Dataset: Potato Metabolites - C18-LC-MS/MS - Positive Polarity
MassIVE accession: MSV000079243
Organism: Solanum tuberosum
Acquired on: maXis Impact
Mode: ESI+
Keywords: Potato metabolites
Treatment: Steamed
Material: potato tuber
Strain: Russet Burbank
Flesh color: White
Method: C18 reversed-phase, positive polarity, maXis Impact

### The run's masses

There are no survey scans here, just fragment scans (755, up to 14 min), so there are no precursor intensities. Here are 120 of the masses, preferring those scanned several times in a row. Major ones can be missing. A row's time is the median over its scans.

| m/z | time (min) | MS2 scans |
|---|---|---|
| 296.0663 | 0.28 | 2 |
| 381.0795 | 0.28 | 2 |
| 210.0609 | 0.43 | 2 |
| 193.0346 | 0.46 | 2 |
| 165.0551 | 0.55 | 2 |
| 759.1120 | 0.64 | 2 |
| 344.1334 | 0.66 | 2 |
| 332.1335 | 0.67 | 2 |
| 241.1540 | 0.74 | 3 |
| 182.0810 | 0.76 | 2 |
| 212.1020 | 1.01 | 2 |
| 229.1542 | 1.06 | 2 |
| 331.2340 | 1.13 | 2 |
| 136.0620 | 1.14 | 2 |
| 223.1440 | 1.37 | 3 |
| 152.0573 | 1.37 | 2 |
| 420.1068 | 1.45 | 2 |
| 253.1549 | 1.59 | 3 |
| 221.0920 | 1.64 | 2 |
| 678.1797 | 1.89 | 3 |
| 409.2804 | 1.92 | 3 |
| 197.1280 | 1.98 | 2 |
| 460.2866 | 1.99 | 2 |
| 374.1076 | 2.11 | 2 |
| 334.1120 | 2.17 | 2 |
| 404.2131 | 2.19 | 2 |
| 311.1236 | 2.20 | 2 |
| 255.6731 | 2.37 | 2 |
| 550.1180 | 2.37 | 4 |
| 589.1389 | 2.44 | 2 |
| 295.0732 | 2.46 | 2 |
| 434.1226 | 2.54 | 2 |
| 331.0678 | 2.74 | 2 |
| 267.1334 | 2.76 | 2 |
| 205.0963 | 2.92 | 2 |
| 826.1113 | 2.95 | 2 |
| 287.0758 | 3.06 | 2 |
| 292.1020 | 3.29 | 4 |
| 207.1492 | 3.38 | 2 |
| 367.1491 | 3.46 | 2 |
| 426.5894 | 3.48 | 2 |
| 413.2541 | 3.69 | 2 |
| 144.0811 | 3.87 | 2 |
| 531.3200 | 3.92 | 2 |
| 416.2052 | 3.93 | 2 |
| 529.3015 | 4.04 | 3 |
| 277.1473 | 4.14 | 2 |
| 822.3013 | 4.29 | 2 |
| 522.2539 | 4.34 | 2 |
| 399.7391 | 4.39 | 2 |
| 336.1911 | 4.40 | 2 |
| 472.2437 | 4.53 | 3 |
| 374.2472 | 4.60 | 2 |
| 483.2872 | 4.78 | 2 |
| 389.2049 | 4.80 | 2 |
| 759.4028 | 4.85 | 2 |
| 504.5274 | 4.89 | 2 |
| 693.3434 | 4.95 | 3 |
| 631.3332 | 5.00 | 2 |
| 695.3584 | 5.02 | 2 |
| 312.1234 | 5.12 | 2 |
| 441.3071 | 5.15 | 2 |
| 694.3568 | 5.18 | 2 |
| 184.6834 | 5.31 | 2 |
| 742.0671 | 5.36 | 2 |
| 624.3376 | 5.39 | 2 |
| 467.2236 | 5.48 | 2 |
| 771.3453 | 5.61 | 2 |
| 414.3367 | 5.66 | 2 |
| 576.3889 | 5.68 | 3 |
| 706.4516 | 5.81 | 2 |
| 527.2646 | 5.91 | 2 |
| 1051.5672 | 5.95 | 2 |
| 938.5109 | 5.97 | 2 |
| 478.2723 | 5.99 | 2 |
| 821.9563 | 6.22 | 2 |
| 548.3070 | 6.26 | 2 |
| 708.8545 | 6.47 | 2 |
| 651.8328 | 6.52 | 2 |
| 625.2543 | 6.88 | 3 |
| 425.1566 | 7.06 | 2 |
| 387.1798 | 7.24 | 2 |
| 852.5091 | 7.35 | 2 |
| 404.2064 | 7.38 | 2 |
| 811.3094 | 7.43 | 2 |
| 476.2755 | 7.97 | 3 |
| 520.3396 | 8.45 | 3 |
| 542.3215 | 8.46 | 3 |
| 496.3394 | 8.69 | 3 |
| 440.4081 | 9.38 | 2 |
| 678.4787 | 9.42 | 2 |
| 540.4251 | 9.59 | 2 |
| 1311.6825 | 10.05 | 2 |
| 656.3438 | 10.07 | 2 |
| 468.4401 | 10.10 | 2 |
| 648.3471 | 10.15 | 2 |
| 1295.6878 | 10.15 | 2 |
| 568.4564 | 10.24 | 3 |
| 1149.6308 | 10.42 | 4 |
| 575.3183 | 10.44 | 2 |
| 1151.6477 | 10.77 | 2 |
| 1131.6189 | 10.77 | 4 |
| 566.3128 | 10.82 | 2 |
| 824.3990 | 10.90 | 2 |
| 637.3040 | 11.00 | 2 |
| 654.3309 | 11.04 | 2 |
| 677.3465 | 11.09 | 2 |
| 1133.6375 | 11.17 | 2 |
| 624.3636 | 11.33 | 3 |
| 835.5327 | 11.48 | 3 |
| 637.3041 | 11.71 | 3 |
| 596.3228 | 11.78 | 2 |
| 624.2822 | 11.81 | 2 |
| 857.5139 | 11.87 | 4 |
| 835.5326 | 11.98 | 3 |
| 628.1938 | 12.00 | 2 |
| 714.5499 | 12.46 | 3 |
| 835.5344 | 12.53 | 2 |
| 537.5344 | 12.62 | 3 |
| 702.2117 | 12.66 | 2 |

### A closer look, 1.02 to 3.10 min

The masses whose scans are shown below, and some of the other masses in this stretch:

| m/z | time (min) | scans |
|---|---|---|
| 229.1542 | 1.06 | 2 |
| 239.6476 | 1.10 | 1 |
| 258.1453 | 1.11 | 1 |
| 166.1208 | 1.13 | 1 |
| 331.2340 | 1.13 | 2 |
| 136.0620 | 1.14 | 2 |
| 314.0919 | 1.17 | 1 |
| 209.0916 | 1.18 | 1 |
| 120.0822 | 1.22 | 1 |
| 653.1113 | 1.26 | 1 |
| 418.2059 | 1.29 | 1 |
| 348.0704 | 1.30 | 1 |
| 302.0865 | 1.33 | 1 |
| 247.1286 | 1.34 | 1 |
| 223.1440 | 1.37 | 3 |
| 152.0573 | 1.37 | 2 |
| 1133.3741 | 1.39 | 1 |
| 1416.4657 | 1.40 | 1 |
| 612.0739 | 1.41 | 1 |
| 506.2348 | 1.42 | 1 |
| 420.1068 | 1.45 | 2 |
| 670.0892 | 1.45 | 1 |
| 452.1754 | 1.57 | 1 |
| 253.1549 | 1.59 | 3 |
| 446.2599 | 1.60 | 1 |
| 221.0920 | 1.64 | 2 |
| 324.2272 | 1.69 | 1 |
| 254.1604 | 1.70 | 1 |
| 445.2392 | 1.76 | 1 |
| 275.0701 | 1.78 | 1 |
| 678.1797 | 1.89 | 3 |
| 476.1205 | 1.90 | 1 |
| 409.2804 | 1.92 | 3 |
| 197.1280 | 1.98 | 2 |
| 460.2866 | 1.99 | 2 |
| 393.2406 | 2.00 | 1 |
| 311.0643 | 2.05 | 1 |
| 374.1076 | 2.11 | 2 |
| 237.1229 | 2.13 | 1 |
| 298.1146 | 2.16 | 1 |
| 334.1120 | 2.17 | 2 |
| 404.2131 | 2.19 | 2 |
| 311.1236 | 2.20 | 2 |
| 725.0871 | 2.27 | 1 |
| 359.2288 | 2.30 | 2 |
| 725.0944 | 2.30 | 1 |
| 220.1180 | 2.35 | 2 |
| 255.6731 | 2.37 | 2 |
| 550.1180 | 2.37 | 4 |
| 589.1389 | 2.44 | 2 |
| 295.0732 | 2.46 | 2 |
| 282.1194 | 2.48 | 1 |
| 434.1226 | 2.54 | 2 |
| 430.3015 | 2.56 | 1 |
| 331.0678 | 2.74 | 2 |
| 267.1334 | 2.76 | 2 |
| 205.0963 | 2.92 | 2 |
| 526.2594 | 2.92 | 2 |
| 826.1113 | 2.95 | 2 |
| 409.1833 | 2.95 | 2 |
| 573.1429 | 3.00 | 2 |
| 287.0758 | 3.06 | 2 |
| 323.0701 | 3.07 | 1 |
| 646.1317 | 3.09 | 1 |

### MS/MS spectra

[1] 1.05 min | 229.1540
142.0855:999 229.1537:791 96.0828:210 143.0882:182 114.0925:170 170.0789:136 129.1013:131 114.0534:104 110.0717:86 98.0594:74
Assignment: Tentative composition C11H21N2O3+. (p = 0.55).
Peak formulas, by exact mass: m/z 229.1537 precursor | m/z 142.0855 C7H12NO2+ loss of C4H9NO | m/z 98.0594 C5H8NO+

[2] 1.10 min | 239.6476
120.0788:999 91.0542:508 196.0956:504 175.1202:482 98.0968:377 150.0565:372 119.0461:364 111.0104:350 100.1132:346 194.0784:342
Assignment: No formula scored well. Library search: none.

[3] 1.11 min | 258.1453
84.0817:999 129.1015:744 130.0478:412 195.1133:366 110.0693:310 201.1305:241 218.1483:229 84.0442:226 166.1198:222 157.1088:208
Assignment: Tentative composition C11H20N3O4+.

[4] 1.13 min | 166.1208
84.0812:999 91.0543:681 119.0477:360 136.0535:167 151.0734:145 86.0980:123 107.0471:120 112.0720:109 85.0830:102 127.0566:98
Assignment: Losses from the precursor: C3H9N to 107.0471. Fragments with one fitting formula: 91.0543 C7H7+, 84.0812 C5H10N+. No formula scored well. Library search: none.

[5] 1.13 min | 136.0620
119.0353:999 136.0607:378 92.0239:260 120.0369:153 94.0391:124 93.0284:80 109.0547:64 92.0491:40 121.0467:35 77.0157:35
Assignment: The ion is C5H6N5+. A better scan would help confirm this. (p = 0.98).
Peak formulas, by exact mass: m/z 136.0607 precursor | m/z 119.0353 C5H3N4+ loss of NH3 | m/z 94.0391 C4H4N3+ loss of CH2N2 | m/z 92.0239 C4H2N3+ loss of CH4N2

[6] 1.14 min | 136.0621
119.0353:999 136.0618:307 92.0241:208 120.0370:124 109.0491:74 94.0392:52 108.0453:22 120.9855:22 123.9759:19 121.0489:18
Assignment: The ion is C5H6N5+. Possibly formed in the source. (p = 1.00).
Peak formulas, by exact mass: m/z 136.0618 precursor | m/z 119.0353 C5H3N4+ loss of NH3 | m/z 94.0392 C4H4N3+ loss of CH2N2 | m/z 92.0241 C4H2N3+ loss of CH4N2

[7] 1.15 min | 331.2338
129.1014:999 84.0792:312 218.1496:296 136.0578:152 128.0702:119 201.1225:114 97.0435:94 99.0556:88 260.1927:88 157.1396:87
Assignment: Tentative composition C15H31N4O4+. (p = 0.85).
Peak formulas, by exact mass: m/z 218.1496 C9H20N3O3+ | m/z 201.1225 C9H17N2O3+ | m/z 128.0702 C6H10NO2+ | m/z 99.0556 C4H7N2O+
Chance of each structure for C15H30N4O4 [M+H]+: Leu-Lys-Ala, CC(C)CC(N)C(=O)NC(CCCCN)C(=O)NC(C)C(=O)O, p=0.14 | Lys-Leu-Ala, CC(C)CC(NC(=O)C(N)CCCCN)C(=O)NC(C)C(=O)O, p=0.06 | Lys-Ile-Ala, CCC(C)C(NC(=O)C(N)CCCCN)C(=O)NC(C)C(=O)O, p=0.06 | Ile-Lys-Ala, CCC(C)C(N)C(=O)NC(CCCCN)C(=O)NC(C)C(=O)O, p=0.05 | COC(=O)CNC(=O)C(CCCCN)NC(=O)C(N)CC(C)C (in silico), p=0.04 | none of these, p=0.65

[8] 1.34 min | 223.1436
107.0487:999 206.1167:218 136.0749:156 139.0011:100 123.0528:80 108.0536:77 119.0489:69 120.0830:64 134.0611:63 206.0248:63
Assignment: The ion is C12H19N2O2+. (p = 0.99).
Peak formulas, by exact mass: m/z 206.1167 C12H16NO2+ loss of NH3 | m/z 136.0749 C8H10NO+ loss of C4H9NO | m/z 119.0489 C8H7O+ | m/z 107.0487 C7H7O+

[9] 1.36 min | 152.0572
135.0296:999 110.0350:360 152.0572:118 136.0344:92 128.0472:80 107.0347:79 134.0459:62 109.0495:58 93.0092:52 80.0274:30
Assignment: C5H5N5O, seen as [M+H]+. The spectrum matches guanine, Nc1nc(=O)c2[nH]cnc2[nH]1 (MSI level 2). Stereochemistry is not determined.
Peak formulas, by exact mass: m/z 152.0572 precursor | m/z 135.0296 C5H3N4O+ loss of NH3 | m/z 134.0459 C5H4N5+ loss of H2O | m/z 110.0350 C4H4N3O+ loss of CH2N2

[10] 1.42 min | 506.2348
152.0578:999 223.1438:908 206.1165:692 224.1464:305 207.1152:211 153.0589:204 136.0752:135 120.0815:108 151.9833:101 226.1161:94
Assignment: Fragments with one fitting formula: 120.0815 C8H10N+. No formula scored well. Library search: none.

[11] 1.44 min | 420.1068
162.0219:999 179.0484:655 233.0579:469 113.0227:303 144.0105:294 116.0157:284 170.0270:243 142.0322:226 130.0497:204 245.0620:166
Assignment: Likely formula C15H21N3O9S ([M+H]+, ion C15H22N3O9S+). (p = 0.91).
Peak formulas, by exact mass: m/z 233.0579 C8H13N2O4S+ | m/z 170.0270 C7H8NO2S+ | m/z 162.0219 C5H8NO3S+ | m/z 144.0105 C5H6NO2S+ | m/z 142.0322 C6H8NOS+ | m/z 130.0497 C5H8NO3+ | m/z 116.0157 C4H6NOS+ | m/z 113.0227 C5H5O3+

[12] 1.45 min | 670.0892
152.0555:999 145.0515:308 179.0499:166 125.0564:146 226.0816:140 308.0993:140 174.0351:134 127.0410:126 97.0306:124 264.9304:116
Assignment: Likely formula C19H25N7O16P2 ([M+H]+, ion C19H26N7O16P2+). (p = 0.74).
Chance of each structure for C19H25N7O16P2 [M+H]+: Nc1nc2c(ncn2C2OC(CO)C(OP(=O)(O)OCC3OC(n4ccc(=O)[nH]c4=O)C(O)C3OP(=O)(O)O)C2O)c(=O)[nH]1, p=0.32 | Nc1nc2c(ncn2C2OC(COP(=O)(O)O)C(O)C2OP(=O)(O)OCC2OC(n3ccc(=O)[nH]c3=O)C(O)C2O)c(=O)[nH]1, p=0.08 | Nc1nc2c(ncn2C2OC(COP(=O)(O)O)C(OP(=O)(O)OCC3OC(n4ccc(=O)[nH]c4=O)C(O)C3O)C2O)c(=O)[nH]1, p=0.06 | Nc1nc2c(ncn2C2OC(COP(=O)(O)OC3C(CO)OC(n4ccc(=O)[nH]c4=O)C3O)C(OP(=O)(O)O)C2O)c(=O)[nH]1, p=0.06 | none of these, p=0.48

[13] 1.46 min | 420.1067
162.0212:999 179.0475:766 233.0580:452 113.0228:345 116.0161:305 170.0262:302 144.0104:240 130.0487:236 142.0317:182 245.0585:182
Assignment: Likely formula C15H21N3O9S ([M+H]+, ion C15H22N3O9S+). (p = 0.92).
Peak formulas, by exact mass: m/z 245.0585 C9H13N2O4S+ | m/z 233.0580 C8H13N2O4S+ | m/z 170.0262 C7H8NO2S+ | m/z 162.0212 C5H8NO3S+ | m/z 144.0104 C5H6NO2S+ | m/z 142.0317 C6H8NOS+ | m/z 130.0487 C5H8NO3+ | m/z 116.0161 C4H6NOS+ | m/z 113.0228 C5H5O3+

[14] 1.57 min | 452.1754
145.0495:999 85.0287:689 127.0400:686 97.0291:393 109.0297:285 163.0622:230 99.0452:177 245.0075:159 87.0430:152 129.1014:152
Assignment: The ion is C18H30NO12+. (p = 0.97).
Peak formulas, by exact mass: m/z 163.0622 C9H9NO2+• | m/z 145.0495 C6H9O4+ | m/z 97.0291 C5H5O2+ | m/z 87.0430 C4H7O2+ | m/z 85.0287 C4H5O2+

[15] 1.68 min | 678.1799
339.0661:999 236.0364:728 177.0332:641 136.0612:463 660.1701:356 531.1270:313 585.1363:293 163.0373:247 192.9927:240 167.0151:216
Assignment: C24H30F2N7O14+ fits the precursor's mass; [M+H]+ of C24H29F2N7O14. Structure not assigned.
Peak formulas, by exact mass: m/z 660.1701 C24H28F2N7O13+ loss of H2O | m/z 585.1363 C22H23F2N6O11+ loss of C2H7NO3 | m/z 167.0151 C5H5F2O4+

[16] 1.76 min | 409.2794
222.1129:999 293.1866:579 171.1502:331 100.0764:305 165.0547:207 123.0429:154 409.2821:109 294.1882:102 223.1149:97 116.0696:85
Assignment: Likely formula C21H36N4O4 ([M+H]+, ion C21H37N4O4+). (p = 0.93). Likely class: Phenols.
Peak formulas, by exact mass: m/z 409.2821 precursor | m/z 293.1866 C16H25N2O3+ | m/z 222.1129 C12H16NO3+ | m/z 165.0547 C9H9O3+ | m/z 123.0429 C5H5N3O+• | m/z 116.0696 C5H10NO2+ | m/z 100.0764 C5H10NO+
Chance of each structure for C21H36N4O4 [M+H]+: CC(=O)NCCCNCCCCNCCCNC(=O)CCc1ccc(O)c(O)c1 (in silico), p=0.20 | CC(=O)NCCCNCCCCN(CCCN)C(=O)CCc1ccc(O)c(O)c1 (in silico), p=0.03 | none of these, p=0.77

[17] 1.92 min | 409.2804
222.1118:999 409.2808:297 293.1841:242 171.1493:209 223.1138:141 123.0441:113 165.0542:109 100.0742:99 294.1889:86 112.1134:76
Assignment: Likely formula C21H36N4O4 ([M+H]+, ion C21H37N4O4+). (p = 0.93). Likely class: Phenols.
Peak formulas, by exact mass: m/z 409.2808 precursor | m/z 293.1841 C16H25N2O3+ | m/z 222.1118 C12H16NO3+ | m/z 171.1493 C9H19N2O+ | m/z 165.0542 C9H9O3+ | m/z 123.0441 C7H7O2+
Chance of each structure for C21H36N4O4 [M+H]+: CC(=O)NCCCNCCCCNCCCNC(=O)CCc1ccc(O)c(O)c1 (in silico), p=0.20 | CC(=O)NCCCNCCCCN(CCCN)C(=O)CCc1ccc(O)c(O)c1 (in silico), p=0.03 | none of these, p=0.77

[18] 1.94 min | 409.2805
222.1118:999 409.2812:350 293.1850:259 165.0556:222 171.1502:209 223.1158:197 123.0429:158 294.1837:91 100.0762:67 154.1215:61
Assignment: Likely formula C21H36N4O4 ([M+H]+, ion C21H37N4O4+). (p = 0.93).
Peak formulas, by exact mass: m/z 409.2812 precursor | m/z 293.1850 C16H25N2O3+ | m/z 222.1118 C12H16NO3+ | m/z 123.0429 C5H5N3O+• | m/z 100.0762 C5H10NO+
Chance of each structure for C21H36N4O4 [M+H]+: CC(=O)NCCCNCCCCNCCCNC(=O)CCc1ccc(O)c(O)c1 (in silico), p=0.20 | CC(=O)NCCCNCCCCN(CCCN)C(=O)CCc1ccc(O)c(O)c1 (in silico), p=0.03 | none of these, p=0.77

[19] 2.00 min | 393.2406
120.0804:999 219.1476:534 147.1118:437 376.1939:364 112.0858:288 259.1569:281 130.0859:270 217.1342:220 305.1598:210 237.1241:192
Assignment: Fragments with one fitting formula: 147.1118 C6H15N2O2+, 120.0804 C8H10N+. No formula scored well. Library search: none.

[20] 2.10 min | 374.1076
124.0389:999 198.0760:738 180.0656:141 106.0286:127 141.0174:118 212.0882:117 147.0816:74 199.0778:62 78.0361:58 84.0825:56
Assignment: Likely formula C15H19NO10 ([M+H]+, ion C15H20NO10+). (p = 0.92).
Peak formulas, by exact mass: m/z 198.0760 C9H12NO4+ | m/z 180.0656 C9H10NO3+ | m/z 141.0174 C6H5O4+ | m/z 124.0389 C6H6NO2+ | m/z 106.0286 C6H4NO+
Chance of each structure for C15H19NO10 [M+H]+: O=C(OCC(O)COC1OC(C(=O)O)C(O)C(O)C1O)c1cccnc1 (in silico), p=0.15 | O=C(OCC(CO)OC1OC(C(=O)O)C(O)C(O)C1O)c1cccnc1 (in silico), p=0.06 | none of these, p=0.79

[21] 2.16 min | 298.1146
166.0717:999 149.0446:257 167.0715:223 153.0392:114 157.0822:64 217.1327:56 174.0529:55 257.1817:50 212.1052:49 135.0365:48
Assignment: The ion is C11H16N5O5+. (p = 0.99). Likely class: Purine nucleosides.
Peak formulas, by exact mass: m/z 166.0717 C6H8N5O+

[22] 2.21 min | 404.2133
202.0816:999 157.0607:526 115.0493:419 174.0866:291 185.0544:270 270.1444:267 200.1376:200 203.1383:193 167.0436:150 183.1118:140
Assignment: Likely formula C16H29N5O7 ([M+H]+, ion C16H30N5O7+). (p = 0.97).
Peak formulas, by exact mass: m/z 270.1444 C12H20N3O4+ | m/z 203.1383 C9H19N2O3+ | m/z 202.0816 C7H12N3O4+ | m/z 183.1118 C9H15N2O2+ | m/z 174.0866 C6H12N3O3+ | m/z 167.0436 C5H5N5O2+• | m/z 157.0607 C6H9N2O3+ | m/z 115.0493 C4H7N2O2+
Chance of each structure for C16H29N5O7 [M+H]+: CC(C)CC(NC(=O)C(CC(N)=O)NC(=O)C(N)CO)C(=O)NC(C)C(=O)O (in silico), p=0.12 | CCC(C)C(NC(=O)C(CC(N)=O)NC(=O)C(N)CO)C(=O)NC(C)C(=O)O (in silico), p=0.04 | none of these, p=0.84

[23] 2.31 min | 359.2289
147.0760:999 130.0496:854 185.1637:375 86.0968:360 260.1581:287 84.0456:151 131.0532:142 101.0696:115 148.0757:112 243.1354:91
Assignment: Likely formula C16H30N4O5 ([M+H]+, ion C16H31N4O5+). (p = 0.96). Likely class: Polypeptides.
Peak formulas, by exact mass: m/z 185.1637 C10H21N2O+ | m/z 148.0757 C9H10NO+ | m/z 147.0760 C5H11N2O3+ | m/z 130.0496 C5H8NO3+ | m/z 86.0968 C5H12N+

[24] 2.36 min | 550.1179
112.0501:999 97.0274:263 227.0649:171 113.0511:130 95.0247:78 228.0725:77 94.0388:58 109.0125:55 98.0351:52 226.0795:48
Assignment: Tentatively Nc1ccn(C2OC(COP(=O)(O)OC3C(O)C(CO)OC3n3ccc(=O)[nH]c3=O)C(O)C2O)c(=O)n1 or a related isomer (C18H24N5O13P, [M+H]+). (p = 0.51).
Peak formulas, by exact mass: m/z 228.0725 C7H10N5O4+ | m/z 112.0501 C4H6N3O+ | m/z 109.0125 C2H5O5+ | m/z 98.0351 C3H4N3O+

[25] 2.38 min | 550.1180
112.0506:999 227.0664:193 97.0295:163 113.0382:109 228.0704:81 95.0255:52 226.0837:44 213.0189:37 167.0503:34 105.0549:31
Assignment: Tentatively Nc1ccn(C2OC(COP(=O)(O)OC3C(O)C(CO)OC3n3ccc(=O)[nH]c3=O)C(O)C2O)c(=O)n1 or a related isomer (C18H24N5O13P, [M+H]+). (p = 0.52). Likely class: Pyrimidine nucleotides.
Peak formulas, by exact mass: m/z 113.0382 C9H5+ | m/z 112.0506 C4H6N3O+

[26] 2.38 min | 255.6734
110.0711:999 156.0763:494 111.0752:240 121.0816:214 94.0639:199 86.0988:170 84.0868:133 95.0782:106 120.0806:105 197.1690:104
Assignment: No formula scored well. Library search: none.

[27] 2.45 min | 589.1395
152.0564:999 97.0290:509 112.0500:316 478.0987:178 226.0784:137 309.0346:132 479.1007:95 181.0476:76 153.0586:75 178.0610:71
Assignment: Tentatively Nc1ccn(C2OC(COP(=O)(O)OC3C(CO)OC(n4cnc5c(=O)[nH]c(N)nc54)C3O)C(O)C2O)c(=O)n1 or a related isomer (C19H25N8O12P, [M+H]+). (p = 0.52).
Peak formulas, by exact mass: m/z 479.1007 C13H20N8O10P+ | m/z 178.0610 C8H8N3O2+ | m/z 152.0564 C5H6N5O+ | m/z 112.0500 C4H6N3O+ | m/z 97.0290 C5H5O2+
Chance of each structure for C19H25N8O12P [M+H]+: Nc1ccn(C2OC(COP(=O)(O)OC3C(CO)OC(n4cnc5c(=O)[nH]c(N)nc54)C3O)C(O)C2O)c(=O)n1, p=0.14 | N=c1ccn(C2OC(CO)C(O)C2OP(=O)(O)OCC2OC(n3cnc4c(O)nc(=N)[nH]c43)C(O)C2O)c(O)n1, p=0.12 | Nc1ccn(C2OC(CO)C(OP(=O)(O)OCC3OC(n4cnc5c(=O)[nH]c(N)nc54)C(O)C3O)C2O)c(=O)n1, p=0.06 | none of these, p=0.68

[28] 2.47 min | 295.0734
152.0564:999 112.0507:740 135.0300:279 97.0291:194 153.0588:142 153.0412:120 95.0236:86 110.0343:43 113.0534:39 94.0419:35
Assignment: Fragments with one fitting formula: 97.0291 C5H5O2+, 95.0236 C4H3N2O+. No formula scored well. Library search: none.

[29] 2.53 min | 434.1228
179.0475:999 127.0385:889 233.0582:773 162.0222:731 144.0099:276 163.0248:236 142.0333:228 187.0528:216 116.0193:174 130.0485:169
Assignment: Likely formula C16H23N3O9S ([M+H]+, ion C16H24N3O9S+). (p = 0.93). Likely class: Carboxylic acids and derivatives.
Peak formulas, by exact mass: m/z 187.0528 C7H11N2O2S+ | m/z 162.0222 C5H8NO3S+ | m/z 127.0385 C6H7O3+

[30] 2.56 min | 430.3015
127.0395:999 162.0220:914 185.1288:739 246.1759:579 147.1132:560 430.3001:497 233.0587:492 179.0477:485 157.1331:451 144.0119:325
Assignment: Fragments with one fitting formula: 127.0395 C6H7O3+. No formula scored well. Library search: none.

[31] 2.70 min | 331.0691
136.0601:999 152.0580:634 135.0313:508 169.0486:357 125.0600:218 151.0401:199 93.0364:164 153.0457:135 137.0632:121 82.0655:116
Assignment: Fragments with one fitting formula: 125.0600 C7H9O2+, 82.0655 C5H8N+. No formula scored well. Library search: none.

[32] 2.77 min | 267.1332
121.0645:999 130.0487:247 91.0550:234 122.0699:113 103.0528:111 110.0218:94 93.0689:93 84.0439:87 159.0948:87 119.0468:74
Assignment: Likely formula C13H18N2O4 ([M+H]+, ion C13H19N2O4+). (p = 0.89). Likely class: Carboxylic acids and derivatives.
Peak formulas, by exact mass: m/z 121.0645 C8H9O+ | m/z 93.0689 C7H9+ | m/z 91.0550 C7H7+ | m/z 84.0439 C4H6NO+
Chance of each structure for C13H18N2O4 [M+H]+: gamma-glutamyltyramine, NC(CCC(=O)NCCc1ccc(O)cc1)C(=O)O, p=0.22 | NC(=O)CCC(NCCc1ccc(O)cc1)C(=O)O, p=0.09 | none of these, p=0.69

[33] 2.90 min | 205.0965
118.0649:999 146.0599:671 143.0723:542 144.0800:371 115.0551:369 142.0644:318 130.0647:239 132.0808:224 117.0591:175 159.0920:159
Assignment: Level 2: Tryptophan | C11H12N2O2 | [M+H]+ | NC(Cc1c[nH]c2ccccc12)C(=O)O.
Peak formulas, by exact mass: m/z 159.0920 C10H11N2+ tryptophan immonium | m/z 146.0599 C9H8NO+ loss of C2H5NO | m/z 144.0800 C10H10N+ loss of CH3NO2 | m/z 143.0723 C10H9N+• | m/z 142.0644 C10H8N+ loss of CH5NO2 | m/z 132.0808 C9H10N+ (piece *Cc1c[nH]c2ccccc12) | m/z 130.0647 C9H8N+ indolylmethyl (quinolinium) | m/z 118.0649 C8H8N+ (piece *c1c[nH]c2ccccc12) | m/z 115.0551 C9H7+ loss of C2H6N2O2

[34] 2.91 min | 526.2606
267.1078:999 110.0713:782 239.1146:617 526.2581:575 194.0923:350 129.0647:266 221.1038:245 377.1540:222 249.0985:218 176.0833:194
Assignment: Likely formula C22H35N7O8 ([M+H]+, ion C22H36N7O8+). (p = 0.89).
Peak formulas, by exact mass: m/z 526.2581 precursor | m/z 377.1540 C13H23N5O8+• | m/z 249.0985 C11H13N4O3+ | m/z 239.1146 C10H15N4O3+ | m/z 221.1038 C10H13N4O2+ | m/z 194.0923 C9H12N3O2+ | m/z 176.0833 C11H12O2+• | m/z 110.0713 C5H8N3+
Chance of each structure for C22H35N7O8 [M+H]+: CC(C)CC(NC(=O)C(CCC(N)=O)NC(=O)C(CCC(=O)O)NC(=O)C(N)Cc1cnc[nH]1)C(=O)O (in silico), p=0.09 | CCC(C)C(NC(=O)C(CCC(N)=O)NC(=O)C(CCC(=O)O)NC(=O)C(N)Cc1cnc[nH]1)C(=O)O (in silico), p=0.05 | none of these, p=0.86

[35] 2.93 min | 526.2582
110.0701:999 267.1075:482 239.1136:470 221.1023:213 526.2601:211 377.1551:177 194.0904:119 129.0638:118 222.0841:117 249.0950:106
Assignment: Likely formula C22H35N7O8 ([M+H]+, ion C22H36N7O8+). (p = 0.90). Likely class: Polypeptides.
Peak formulas, by exact mass: m/z 526.2601 precursor | m/z 377.1551 C16H21N6O5+ | m/z 110.0701 C5H8N3+
Chance of each structure for C22H35N7O8 [M+H]+: CC(C)CC(NC(=O)C(CCC(N)=O)NC(=O)C(CCC(=O)O)NC(=O)C(N)Cc1cnc[nH]1)C(=O)O (in silico), p=0.09 | CCC(C)C(NC(=O)C(CCC(N)=O)NC(=O)C(CCC(=O)O)NC(=O)C(N)Cc1cnc[nH]1)C(=O)O (in silico), p=0.05 | none of these, p=0.86

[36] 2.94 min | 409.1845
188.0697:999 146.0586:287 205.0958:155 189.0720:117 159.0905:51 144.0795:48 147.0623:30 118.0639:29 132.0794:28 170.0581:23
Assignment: The ion is C22H25N4O4+. (p = 0.99). Likely class: Indoles and derivatives.
Peak formulas, by exact mass: m/z 205.0958 C11H13N2O2+ | m/z 188.0697 C11H10NO2+ | m/z 146.0586 C7H6N4+•

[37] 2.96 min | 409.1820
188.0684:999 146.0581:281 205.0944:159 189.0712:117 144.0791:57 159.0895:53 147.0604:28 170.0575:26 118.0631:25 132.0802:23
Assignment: Tentative composition C19H30NaO8+. The call may need more than this one scan. (p = 0.58)

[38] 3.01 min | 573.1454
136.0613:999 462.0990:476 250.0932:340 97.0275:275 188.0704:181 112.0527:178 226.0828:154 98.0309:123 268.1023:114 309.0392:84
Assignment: Likely formula C19H25N8O11P ([M+H]+, ion C19H26N8O11P+). (p = 0.95). Likely class: Pyrimidine nucleotides.
Peak formulas, by exact mass: m/z 136.0613 C5H6N5+ | m/z 97.0275 C5H5O2+
Chance of each structure for C19H25N8O11P [M+H]+: Nc1ccn(C2OC(COP(=O)(O)OC3C(CO)OC(n4cnc5c(N)ncnc54)C3O)C(O)C2O)c(=O)n1, p=0.17 | Nc1ccn(C2OC(COP(=O)(O)OC3C(O)C(CO)OC3n3cnc4c(N)ncnc43)C(O)C2O)c(=O)n1, p=0.15 | Nc1ccn(C2OC(CO)C(O)C2OP(=O)(O)OCC2OC(n3cnc4c(N)ncnc43)C(O)C2O)c(=O)n1, p=0.13 | CpA, Nc1ccn(C2OC(CO)C(OP(=O)(O)OCC3OC(n4cnc5c(N)ncnc54)C(O)C3O)C2O)c(=O)n1, p=0.05 | none of these, p=0.50

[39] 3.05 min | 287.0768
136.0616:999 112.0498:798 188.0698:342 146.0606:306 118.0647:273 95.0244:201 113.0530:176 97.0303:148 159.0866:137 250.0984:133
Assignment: Fragments with one fitting formula: 118.0647 C8H8N+, 112.0498 C4H6N3O+. No formula scored well. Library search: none.

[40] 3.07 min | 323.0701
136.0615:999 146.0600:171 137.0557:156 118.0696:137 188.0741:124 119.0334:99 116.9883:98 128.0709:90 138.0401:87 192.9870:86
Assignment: Fragments with one fitting formula: 128.0709 C6H10NO2+. No formula scored well. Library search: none.

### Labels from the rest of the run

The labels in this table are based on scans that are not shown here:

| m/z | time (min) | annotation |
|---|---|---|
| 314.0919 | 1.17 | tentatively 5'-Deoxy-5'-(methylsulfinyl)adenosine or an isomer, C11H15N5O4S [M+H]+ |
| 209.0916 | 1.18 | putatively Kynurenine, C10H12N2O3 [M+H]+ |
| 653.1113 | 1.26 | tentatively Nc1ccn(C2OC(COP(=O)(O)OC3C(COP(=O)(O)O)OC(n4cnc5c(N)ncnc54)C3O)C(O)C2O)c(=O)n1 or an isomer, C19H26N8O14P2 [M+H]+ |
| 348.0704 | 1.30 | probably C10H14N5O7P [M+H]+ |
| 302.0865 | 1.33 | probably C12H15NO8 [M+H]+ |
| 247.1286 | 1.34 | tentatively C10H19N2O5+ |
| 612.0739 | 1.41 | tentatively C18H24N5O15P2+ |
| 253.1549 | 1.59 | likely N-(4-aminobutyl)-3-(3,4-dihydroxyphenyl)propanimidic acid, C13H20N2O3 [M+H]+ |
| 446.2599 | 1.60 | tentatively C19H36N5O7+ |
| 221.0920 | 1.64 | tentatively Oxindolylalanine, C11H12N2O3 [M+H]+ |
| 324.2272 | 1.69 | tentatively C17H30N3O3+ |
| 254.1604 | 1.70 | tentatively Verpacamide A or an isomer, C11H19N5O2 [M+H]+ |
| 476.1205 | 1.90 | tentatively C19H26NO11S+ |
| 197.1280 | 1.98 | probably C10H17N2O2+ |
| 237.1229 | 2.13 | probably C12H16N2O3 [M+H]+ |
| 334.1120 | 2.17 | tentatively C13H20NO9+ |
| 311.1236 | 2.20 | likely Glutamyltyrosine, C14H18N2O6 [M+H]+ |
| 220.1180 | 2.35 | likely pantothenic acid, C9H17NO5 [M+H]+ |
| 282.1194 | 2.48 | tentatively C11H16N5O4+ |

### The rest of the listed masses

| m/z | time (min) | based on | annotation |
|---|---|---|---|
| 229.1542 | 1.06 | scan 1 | tentatively C11H21N2O3+ |
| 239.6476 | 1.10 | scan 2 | unlabelled |
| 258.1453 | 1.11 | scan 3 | tentatively C11H20N3O4+ |
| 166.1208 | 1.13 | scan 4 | unlabelled |
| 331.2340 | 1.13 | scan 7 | tentatively C15H31N4O4+ |
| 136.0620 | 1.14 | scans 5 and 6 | probably C5H6N5+ |
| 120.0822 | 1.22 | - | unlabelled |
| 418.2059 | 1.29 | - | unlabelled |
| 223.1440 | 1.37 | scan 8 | C12H19N2O2+ |
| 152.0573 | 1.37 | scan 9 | putatively guanine, C5H5N5O [M+H]+ |
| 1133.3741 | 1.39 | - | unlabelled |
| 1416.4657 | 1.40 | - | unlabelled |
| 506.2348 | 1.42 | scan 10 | unlabelled |
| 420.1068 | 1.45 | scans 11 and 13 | probably C15H21N3O9S [M+H]+ |
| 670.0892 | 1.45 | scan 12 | probably C19H25N7O16P2 [M+H]+ |
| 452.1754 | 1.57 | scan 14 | C18H30NO12+ |
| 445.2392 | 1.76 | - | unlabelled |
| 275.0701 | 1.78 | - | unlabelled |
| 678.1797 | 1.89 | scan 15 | probably C24H29F2N7O14 [M+H]+ |
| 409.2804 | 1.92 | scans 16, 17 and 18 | probably C21H36N4O4 [M+H]+ |
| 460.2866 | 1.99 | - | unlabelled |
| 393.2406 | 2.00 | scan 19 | unlabelled |
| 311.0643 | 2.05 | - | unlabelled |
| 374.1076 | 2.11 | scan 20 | probably C15H19NO10 [M+H]+ |
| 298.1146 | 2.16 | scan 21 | C11H16N5O5+ |
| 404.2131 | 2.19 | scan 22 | probably C16H29N5O7 [M+H]+ |
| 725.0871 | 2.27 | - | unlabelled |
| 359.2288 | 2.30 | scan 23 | probably C16H30N4O5 [M+H]+ |
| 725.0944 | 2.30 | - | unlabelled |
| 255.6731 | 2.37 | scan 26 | unlabelled |
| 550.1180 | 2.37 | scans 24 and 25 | tentatively Nc1ccn(C2OC(COP(=O)(O)OC3C(O)C(CO)OC3n3ccc(=O)[nH]c3=O)C(O)C2O)c(=O)n1 or an isomer, C18H24N5O13P [M+H]+ |
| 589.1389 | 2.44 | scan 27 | tentatively Nc1ccn(C2OC(COP(=O)(O)OC3C(CO)OC(n4cnc5c(=O)[nH]c(N)nc54)C3O)C(O)C2O)c(=O)n1 or an isomer, C19H25N8O12P [M+H]+ |
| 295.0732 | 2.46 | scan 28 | unlabelled |
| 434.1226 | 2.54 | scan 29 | probably C16H23N3O9S [M+H]+ |
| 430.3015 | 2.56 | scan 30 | unlabelled |
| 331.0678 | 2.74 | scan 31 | unlabelled |
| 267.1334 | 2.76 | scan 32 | probably C13H18N2O4 [M+H]+ |
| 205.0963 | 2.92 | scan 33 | putatively Tryptophan, C11H12N2O2 [M+H]+ |
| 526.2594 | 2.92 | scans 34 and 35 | probably C22H35N7O8 [M+H]+ |
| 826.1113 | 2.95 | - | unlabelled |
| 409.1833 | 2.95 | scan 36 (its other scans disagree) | C22H25N4O4+ |
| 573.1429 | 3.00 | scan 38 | probably C19H25N8O11P [M+H]+ |
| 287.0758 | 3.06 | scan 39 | unlabelled |
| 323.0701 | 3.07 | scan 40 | unlabelled |
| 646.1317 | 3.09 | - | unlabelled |